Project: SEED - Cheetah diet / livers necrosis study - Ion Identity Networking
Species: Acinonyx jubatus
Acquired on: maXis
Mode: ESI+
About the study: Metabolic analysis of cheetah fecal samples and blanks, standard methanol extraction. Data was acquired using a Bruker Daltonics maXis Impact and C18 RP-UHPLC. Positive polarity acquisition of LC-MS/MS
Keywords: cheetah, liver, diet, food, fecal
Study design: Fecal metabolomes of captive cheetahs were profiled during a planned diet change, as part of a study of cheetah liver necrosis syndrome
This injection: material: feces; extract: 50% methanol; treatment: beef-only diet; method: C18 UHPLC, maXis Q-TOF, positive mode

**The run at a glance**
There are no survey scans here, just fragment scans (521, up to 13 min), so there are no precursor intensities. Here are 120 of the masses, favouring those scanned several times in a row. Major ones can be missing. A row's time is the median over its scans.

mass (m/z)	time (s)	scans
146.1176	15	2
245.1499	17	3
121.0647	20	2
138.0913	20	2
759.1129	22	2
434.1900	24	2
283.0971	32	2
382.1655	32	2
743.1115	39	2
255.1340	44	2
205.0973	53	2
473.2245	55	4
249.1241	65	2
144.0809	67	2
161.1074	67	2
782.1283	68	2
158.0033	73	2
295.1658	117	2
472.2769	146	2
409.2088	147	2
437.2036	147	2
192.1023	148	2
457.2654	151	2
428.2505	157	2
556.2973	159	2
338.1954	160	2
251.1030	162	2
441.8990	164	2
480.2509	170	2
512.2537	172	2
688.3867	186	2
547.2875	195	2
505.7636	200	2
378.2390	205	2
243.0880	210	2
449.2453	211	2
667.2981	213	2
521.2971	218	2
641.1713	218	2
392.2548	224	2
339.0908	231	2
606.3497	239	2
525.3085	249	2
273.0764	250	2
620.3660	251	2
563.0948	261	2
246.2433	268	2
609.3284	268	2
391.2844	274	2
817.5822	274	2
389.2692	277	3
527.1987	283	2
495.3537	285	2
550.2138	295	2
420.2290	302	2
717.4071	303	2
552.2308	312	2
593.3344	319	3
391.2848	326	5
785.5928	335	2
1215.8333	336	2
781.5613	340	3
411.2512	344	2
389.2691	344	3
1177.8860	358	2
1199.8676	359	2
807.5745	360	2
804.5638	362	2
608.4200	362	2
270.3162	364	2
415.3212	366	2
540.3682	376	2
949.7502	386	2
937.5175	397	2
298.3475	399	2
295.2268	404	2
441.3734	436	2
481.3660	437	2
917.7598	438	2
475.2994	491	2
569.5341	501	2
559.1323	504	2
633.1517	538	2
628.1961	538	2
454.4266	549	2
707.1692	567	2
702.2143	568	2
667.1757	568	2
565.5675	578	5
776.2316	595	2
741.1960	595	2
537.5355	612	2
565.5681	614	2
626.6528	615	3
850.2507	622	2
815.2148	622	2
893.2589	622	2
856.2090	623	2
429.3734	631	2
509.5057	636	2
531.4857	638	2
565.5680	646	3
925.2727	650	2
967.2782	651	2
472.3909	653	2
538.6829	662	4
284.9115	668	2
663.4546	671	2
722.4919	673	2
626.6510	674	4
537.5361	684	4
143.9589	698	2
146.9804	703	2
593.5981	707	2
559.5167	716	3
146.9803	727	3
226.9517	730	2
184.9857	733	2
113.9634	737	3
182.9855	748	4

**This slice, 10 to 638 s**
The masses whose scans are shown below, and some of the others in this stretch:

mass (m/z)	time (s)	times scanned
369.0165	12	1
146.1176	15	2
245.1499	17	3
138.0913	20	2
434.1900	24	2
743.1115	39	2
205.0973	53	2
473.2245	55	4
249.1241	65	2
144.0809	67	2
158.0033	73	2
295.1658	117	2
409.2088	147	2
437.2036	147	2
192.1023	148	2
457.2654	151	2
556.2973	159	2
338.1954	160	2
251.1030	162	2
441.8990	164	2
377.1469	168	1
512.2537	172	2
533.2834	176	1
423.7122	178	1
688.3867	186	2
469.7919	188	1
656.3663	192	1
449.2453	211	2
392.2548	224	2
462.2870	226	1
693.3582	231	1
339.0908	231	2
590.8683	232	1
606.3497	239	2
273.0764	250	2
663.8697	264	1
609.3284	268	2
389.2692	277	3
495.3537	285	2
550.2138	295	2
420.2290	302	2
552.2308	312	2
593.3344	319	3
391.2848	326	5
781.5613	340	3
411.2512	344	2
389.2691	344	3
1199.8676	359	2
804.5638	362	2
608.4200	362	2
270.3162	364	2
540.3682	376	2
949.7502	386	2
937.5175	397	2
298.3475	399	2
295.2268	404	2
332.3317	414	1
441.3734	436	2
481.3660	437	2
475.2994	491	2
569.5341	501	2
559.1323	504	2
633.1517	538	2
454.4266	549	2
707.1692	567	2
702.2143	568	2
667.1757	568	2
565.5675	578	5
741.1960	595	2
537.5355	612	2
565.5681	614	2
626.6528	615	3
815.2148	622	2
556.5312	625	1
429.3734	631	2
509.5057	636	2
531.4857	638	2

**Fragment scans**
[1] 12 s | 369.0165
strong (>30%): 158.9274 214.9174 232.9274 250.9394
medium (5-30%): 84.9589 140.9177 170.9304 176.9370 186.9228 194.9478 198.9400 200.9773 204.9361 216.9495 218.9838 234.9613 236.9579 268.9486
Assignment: Reads as inorganic or metal-containing ion.

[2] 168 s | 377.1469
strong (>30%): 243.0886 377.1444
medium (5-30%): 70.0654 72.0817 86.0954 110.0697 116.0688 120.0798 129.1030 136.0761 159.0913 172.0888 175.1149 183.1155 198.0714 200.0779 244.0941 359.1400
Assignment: [M+H]+ of C17H20N4O6; best candidate, uncertain: Riboflavin, Cc1cc2nc3c(=O)[nH]c(=O)nc-3n(CC(O)C(O)C(O)CO)c2cc1C. Likely class: Pteridines and derivatives.
Fragment ions:
m/z 70.0654 C4H8N+
m/z 72.0817 C4H10N+
m/z 129.1030 C6H13N2O+
m/z 136.0761 C8H10NO+
m/z 159.0913 C10H11N2+
m/z 172.0888 C12H12O+•
m/z 198.0714 C4H12N3O6+
m/z 243.0886 C12H11N4O2+
m/z 377.1444 C17H21N4O6+ (precursor)
Ranked candidates for C17H20N4O6 [M+H]+:
Riboflavin, Cc1cc2nc3c(=O)[nH]c(=O)nc-3n(CC(O)C(O)C(O)CO)c2cc1C, p=0.58
Cc1ccc2c(nc3c(=O)[nH]c(=O)nc-3n2CC(O)C(O)C(O)CO)c1C, p=0.05
not listed, p=0.37

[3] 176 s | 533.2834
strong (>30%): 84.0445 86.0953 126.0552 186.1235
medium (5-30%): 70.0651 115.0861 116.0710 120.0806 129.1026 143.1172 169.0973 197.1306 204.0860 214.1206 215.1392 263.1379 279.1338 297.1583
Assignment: Low-mass fragments fit 169.0973 C8H13N2O2+, 129.1026 C6H13N2O+, 126.0552 C6H8NO2+, 120.0806 C8H10N+, 116.0710 C5H10NO2+, 115.0861 C5H11N2O+, 84.0445 C4H6NO+, 70.0651 C4H8N+.

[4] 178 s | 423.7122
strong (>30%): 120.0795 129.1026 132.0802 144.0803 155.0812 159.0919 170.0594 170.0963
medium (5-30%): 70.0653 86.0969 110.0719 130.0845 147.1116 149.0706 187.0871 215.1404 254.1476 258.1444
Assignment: Low-mass fragments fit 170.0963 C12H12N+, 159.0919 C10H11N2+, 144.0803 C10H10N+, 132.0802 C9H10N+, 129.1026 C6H13N2O+, 86.0969 C5H12N+, 70.0653 C4H8N+.

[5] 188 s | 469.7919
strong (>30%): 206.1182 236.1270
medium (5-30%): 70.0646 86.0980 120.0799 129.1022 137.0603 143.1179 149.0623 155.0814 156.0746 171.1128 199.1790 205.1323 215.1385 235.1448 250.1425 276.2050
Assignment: Low-mass fragments fit 171.1128 C8H15N2O2+, 155.0814 C7H11N2O2+, 143.1179 C7H15N2O+, 137.0603 C8H9O2+, 129.1022 C6H13N2O+, 70.0646 C4H8N+.

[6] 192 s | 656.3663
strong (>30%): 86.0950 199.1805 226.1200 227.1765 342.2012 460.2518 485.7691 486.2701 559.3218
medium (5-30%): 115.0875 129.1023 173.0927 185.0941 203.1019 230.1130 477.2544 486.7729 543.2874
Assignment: Low-mass fragments fit 129.1023 C6H13N2O+.

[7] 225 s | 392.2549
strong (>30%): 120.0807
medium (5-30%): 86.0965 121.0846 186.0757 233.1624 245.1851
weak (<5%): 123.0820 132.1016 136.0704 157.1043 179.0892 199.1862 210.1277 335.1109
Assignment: Tentatively Phe-Leu-Ile, CCC(C)C(NC(=O)C(CC(C)C)NC(=O)C(N)Cc1ccccc1)C(=O)O or a related isomer (C21H33N3O4, [M+H]+). Likely class: Polypeptides.
Fragment ions:
m/z 86.0965 C5H12N+
m/z 120.0807 C8H10N+
m/z 186.0757 C8H12NO4+
m/z 245.1851 C12H25N2O3+

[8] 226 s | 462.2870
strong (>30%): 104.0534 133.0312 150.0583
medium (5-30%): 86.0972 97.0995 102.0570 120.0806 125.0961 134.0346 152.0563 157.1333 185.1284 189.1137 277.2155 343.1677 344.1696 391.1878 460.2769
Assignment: Best ion formula, uncertain: C23H44NO6S+.
Fragment ions:
m/z 86.0972 C5H12N+
m/z 104.0534 C4H10NS+
m/z 120.0806 C8H10N+
m/z 125.0961 C8H13O+
m/z 133.0312 C5H9O2S+
m/z 150.0583 C5H12NO2S+
m/z 152.0563 C4H10NO5+
m/z 277.2155 C18H29O2+

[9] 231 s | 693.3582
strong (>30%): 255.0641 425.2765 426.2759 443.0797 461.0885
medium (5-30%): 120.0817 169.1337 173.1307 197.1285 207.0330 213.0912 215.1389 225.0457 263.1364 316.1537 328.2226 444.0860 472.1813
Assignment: Low-mass fragments fit 169.1337 C9H17N2O+.

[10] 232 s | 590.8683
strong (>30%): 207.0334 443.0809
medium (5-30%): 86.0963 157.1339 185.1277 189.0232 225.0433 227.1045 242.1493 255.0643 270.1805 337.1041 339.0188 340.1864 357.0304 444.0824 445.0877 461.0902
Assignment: Low-mass fragments fit 157.1339 C8H17N2O+, 86.0963 C5H12N+.

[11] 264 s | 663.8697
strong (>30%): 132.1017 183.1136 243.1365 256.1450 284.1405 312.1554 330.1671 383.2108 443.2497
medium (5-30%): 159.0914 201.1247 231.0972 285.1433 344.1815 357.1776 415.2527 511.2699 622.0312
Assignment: Low-mass fragments fit 159.0914 C10H11N2+, 132.1017 C6H14NO2+.

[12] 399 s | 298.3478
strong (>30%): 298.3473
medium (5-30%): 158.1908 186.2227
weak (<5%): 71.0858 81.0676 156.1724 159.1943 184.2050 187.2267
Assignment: Composition C20H44N+; not identified further. A better scan would help confirm this.

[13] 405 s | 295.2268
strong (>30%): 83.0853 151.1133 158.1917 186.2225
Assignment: Best ion formula, uncertain: C18H31O3+. A better scan would help confirm this. Some main peaks are unassigned, so the spectrum may be mixed.

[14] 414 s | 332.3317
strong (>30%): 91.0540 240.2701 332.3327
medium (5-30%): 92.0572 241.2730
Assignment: Composition C23H42N+; not identified further. A better scan would help confirm this.

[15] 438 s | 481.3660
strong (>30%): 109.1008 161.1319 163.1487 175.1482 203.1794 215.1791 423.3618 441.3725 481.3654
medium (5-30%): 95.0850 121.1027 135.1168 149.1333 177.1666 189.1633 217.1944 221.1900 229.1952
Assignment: Likely formula C30H50O3 ([M+Na]+, ion C30H50NaO3+).
Fragment ions:
m/z 95.0850 C7H11+
m/z 109.1008 C8H13+
m/z 135.1168 C10H15+
m/z 149.1333 C11H17+
m/z 161.1319 C12H17+
m/z 163.1487 C12H19+
m/z 175.1482 C13H19+
m/z 189.1633 C14H21+
m/z 203.1794 C15H23+
m/z 215.1791 C16H23+
m/z 217.1944 C16H25+
m/z 221.1900 C15H25O+
m/z 229.1952 C17H25+
m/z 423.3618 C30H47O+
m/z 441.3725 C30H49O2+ (HNaO lost)
m/z 481.3654 C30H50NaO3+ (precursor)

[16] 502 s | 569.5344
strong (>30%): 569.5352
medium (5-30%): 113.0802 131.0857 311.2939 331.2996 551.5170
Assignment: Reads as inorganic or metal-containing ion. A better scan would help confirm this.

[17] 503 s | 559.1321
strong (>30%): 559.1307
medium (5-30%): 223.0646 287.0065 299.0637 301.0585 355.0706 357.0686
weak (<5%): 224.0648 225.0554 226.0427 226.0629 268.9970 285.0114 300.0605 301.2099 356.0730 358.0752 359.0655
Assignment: Reads as siloxane background ion. A better scan would help confirm this.

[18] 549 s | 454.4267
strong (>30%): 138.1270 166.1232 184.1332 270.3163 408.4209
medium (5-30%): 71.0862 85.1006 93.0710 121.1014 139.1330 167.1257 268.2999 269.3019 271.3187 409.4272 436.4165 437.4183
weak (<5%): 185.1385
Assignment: Tentatively 10-(octadecylamino)-10-oxodecanoic acid, CCCCCCCCCCCCCCCCCCNC(=O)CCCCCCCCC(=O)O or a related isomer (C28H55NO3, [M+H]+). Likely class: Fatty Acyls.
Fragment ions:
m/z 71.0862 C5H11+
m/z 85.1006 C6H13+
m/z 121.1014 C9H13+
m/z 138.1270 C9H16N+
m/z 166.1232 C10H16NO+
m/z 184.1332 C10H18NO2+
m/z 268.2999 C18H38N+
m/z 270.3163 C18H40N+
m/z 408.4209 C27H54NO+ (CH2O2 lost)
m/z 436.4165 C28H54NO2+ (H2O lost)

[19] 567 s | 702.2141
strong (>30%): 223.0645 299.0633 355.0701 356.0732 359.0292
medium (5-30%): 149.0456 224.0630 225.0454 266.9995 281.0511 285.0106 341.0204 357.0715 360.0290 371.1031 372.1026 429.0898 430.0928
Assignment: Low-mass fragments fit 149.0456 C6H5N4O+.

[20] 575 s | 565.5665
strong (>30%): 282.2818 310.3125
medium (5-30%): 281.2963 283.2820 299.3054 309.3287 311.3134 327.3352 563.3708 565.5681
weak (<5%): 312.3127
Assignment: Best ion formula, uncertain: C36H73N2O2+. This spectrum alone may not be enough to confirm it.

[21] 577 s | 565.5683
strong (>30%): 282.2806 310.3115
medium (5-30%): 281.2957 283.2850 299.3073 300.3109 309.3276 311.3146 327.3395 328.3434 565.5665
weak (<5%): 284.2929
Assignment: Best ion formula, uncertain: C36H73N2O2+. This spectrum alone may not be enough to confirm it.

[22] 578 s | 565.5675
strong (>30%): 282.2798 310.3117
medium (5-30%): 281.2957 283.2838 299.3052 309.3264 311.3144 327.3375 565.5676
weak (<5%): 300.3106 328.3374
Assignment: [M+H]+ of C36H72N2O2; probably N-[2-(hexadecanoylamino)ethyl]octadecanamide, CCCCCCCCCCCCCCCCCC(=O)NCCNC(=O)CCCCCCCCCCCCCCC or a near isomer. Likely class: Fatty Acyls.
Fragment ions:
m/z 281.2957 C18H37N2+
m/z 282.2798 C18H36NO+
m/z 299.3052 C18H39N2O+
m/z 309.3264 C20H41N2+
m/z 310.3117 C20H40NO+
m/z 327.3375 C20H43N2O+
m/z 565.5676 C36H73N2O2+ (precursor)

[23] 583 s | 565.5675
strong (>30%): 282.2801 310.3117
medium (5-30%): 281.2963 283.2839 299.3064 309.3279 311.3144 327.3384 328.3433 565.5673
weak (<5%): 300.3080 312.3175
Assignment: [M+H]+ of C36H72N2O2; probably N-[2-(hexadecanoylamino)ethyl]octadecanamide, CCCCCCCCCCCCCCCCCC(=O)NCCNC(=O)CCCCCCCCCCCCCCC or a near isomer. Likely class: Fatty Acyls.
Fragment ions:
m/z 281.2963 C18H37N2+
m/z 282.2801 C18H36NO+
m/z 299.3064 C18H39N2O+
m/z 310.3117 C20H40NO+
m/z 327.3384 C20H43N2O+
m/z 565.5673 C36H73N2O2+ (precursor)

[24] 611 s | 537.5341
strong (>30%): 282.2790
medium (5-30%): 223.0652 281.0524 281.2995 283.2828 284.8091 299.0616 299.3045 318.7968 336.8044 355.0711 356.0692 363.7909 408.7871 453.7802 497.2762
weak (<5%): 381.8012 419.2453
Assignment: Tentatively N-[2-(hexadecanoylamino)ethyl]hexadecanamide, CCCCCCCCCCCCCCCC(=O)NCCNC(=O)CCCCCCCCCCCCCCC or a related isomer (C34H68N2O2, [M+H]+). Likely class: Fatty Acyls. A better scan would help confirm this.
Fragment ions:
m/z 282.2790 C18H36NO+
m/z 299.3045 C18H39N2O+

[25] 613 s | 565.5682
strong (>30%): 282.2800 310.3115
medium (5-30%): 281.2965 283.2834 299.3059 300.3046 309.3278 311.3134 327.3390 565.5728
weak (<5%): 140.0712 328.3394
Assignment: [M+H]+ of C36H72N2O2; probably N-[2-(hexadecanoylamino)ethyl]octadecanamide, CCCCCCCCCCCCCCCCCC(=O)NCCNC(=O)CCCCCCCCCCCCCCC or a near isomer. Likely class: Fatty Acyls.
Fragment ions:
m/z 282.2800 C18H36NO+
m/z 299.3059 C18H39N2O+
m/z 310.3115 C20H40NO+
m/z 565.5728 C36H73N2O2+ (precursor)

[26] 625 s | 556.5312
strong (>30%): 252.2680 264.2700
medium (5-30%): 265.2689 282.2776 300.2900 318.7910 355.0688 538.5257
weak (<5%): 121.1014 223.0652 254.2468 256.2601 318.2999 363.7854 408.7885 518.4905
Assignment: Best ion formula, uncertain: C34H70NO4+. This spectrum alone may not be enough to confirm it.

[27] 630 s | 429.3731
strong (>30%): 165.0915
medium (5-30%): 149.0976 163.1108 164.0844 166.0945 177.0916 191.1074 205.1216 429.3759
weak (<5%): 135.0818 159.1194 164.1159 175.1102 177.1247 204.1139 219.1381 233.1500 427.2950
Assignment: Composition C29H49O2+; not identified further. Likely class: Prenol lipids. A better scan would help confirm this.
Fragment ions:
m/z 163.1108 C11H15O+
m/z 165.0915 C10H13O2+
m/z 177.0916 C11H13O2+
m/z 191.1074 C12H15O2+
m/z 205.1216 C13H17O2+
m/z 219.1381 C14H19O2+
m/z 429.3759 C29H49O2+ (precursor)

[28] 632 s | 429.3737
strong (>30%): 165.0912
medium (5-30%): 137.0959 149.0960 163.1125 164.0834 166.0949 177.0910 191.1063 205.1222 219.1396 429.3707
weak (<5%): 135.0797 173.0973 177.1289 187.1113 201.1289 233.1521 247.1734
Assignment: Likely formula C29H48O2 ([M+H]+, ion C29H49O2+). Likely class: Prenol lipids.
Fragment ions:
m/z 137.0959 C9H13O+
m/z 149.0960 C10H13O+
m/z 163.1125 C11H15O+
m/z 165.0912 C10H13O2+
m/z 177.0910 C11H13O2+
m/z 191.1063 C12H15O2+
m/z 205.1222 C13H17O2+
m/z 429.3707 C29H49O2+ (precursor)

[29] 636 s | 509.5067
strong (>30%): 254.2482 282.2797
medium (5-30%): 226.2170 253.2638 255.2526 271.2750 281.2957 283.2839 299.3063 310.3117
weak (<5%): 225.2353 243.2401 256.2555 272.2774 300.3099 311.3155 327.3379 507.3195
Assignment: Tentatively N-[2-(tetradecanoylamino)ethyl]hexadecanamide, CCCCCCCCCCCCCCCC(=O)NCCNC(=O)CCCCCCCCCCCCC or a related isomer (C32H64N2O2, [M+H]+). Likely class: Fatty Acyls.
Fragment ions:
m/z 226.2170 C14H28NO+
m/z 253.2638 C16H33N2+
m/z 254.2482 C16H32NO+
m/z 271.2750 C16H35N2O+
m/z 281.2957 C18H37N2+
m/z 282.2797 C18H36NO+
m/z 299.3063 C18H39N2O+
m/z 310.3117 C20H40NO+

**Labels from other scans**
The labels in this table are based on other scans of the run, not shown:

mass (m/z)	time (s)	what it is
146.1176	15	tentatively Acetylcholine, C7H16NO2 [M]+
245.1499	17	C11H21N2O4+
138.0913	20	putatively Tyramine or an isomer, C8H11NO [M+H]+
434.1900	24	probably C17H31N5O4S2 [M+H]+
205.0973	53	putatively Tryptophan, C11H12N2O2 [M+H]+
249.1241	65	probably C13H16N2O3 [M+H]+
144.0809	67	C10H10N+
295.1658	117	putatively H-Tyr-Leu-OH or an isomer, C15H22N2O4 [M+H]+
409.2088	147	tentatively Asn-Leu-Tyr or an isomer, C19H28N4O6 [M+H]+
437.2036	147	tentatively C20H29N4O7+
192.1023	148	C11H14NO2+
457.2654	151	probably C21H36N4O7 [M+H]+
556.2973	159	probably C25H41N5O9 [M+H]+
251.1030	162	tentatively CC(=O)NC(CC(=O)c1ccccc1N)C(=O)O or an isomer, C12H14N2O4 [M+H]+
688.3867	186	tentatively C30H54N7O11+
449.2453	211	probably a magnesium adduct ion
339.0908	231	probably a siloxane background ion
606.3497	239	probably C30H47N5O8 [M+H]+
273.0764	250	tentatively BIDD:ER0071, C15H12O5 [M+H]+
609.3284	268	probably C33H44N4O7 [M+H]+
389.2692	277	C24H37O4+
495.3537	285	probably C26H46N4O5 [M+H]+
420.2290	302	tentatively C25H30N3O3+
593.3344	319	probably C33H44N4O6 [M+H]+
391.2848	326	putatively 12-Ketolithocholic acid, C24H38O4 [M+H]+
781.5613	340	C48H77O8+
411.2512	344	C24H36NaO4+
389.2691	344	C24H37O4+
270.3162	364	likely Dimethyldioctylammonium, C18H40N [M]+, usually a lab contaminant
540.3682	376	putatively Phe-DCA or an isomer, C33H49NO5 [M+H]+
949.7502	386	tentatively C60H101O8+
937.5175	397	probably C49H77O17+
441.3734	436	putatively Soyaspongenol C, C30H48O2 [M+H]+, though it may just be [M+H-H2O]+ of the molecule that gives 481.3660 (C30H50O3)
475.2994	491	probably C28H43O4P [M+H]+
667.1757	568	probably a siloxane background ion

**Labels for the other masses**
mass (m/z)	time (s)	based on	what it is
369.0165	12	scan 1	probably an inorganic or metal-containing ion
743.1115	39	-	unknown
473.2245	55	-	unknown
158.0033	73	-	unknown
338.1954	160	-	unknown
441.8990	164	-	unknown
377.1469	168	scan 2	tentatively Riboflavin, C17H20N4O6 [M+H]+
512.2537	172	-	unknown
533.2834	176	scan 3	unknown
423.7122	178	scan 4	unknown
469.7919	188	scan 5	unknown
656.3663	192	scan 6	unknown
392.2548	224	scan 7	tentatively Phe-Leu-Ile or an isomer, C21H33N3O4 [M+H]+
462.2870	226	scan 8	tentatively C23H44NO6S+
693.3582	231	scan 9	unknown
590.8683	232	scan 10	unknown
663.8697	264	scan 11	unknown
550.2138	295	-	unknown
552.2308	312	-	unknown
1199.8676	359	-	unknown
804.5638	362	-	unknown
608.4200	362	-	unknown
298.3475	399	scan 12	probably C20H44N+
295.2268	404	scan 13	tentatively C18H31O3+ (the spectrum may be mixed)
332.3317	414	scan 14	probably C23H42N+
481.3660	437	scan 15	probably C30H50O3 [M+Na]+
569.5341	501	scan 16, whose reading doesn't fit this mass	unknown
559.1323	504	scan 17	probably a siloxane background ion
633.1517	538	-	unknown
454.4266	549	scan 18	tentatively 10-(octadecylamino)-10-oxodecanoic acid or an isomer, C28H55NO3 [M+H]+, usually a lab contaminant
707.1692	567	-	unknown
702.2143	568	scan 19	unknown
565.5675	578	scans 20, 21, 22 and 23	likely N-[2-(hexadecanoylamino)ethyl]octadecanamide or an isomer, C36H72N2O2 [M+H]+, usually a lab contaminant
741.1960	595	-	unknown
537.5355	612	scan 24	tentatively N-[2-(hexadecanoylamino)ethyl]hexadecanamide or an isomer, C34H68N2O2 [M+H]+, usually a lab contaminant
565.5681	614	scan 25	likely N-[2-(hexadecanoylamino)ethyl]octadecanamide or an isomer, C36H72N2O2 [M+H]+, usually a lab contaminant
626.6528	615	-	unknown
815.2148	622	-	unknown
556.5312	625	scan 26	tentatively C34H70NO4+
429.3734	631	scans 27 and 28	probably C29H48O2 [M+H]+
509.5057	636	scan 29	tentatively N-[2-(tetradecanoylamino)ethyl]hexadecanamide or an isomer, C32H64N2O2 [M+H]+, usually a lab contaminant
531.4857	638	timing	probably [M+Na]+ of the molecule that gives 509.5057 (C32H64N2O2), usually a lab contaminant

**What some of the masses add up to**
- At 636 s, 2 masses probably come from one molecule, tentatively N-[2-(tetradecanoylamino)ethyl]hexadecanamide or an isomer (C32H64N2O2), usually a lab contaminant: 509.5057 [M+H]+ and 531.4857 [M+Na]+.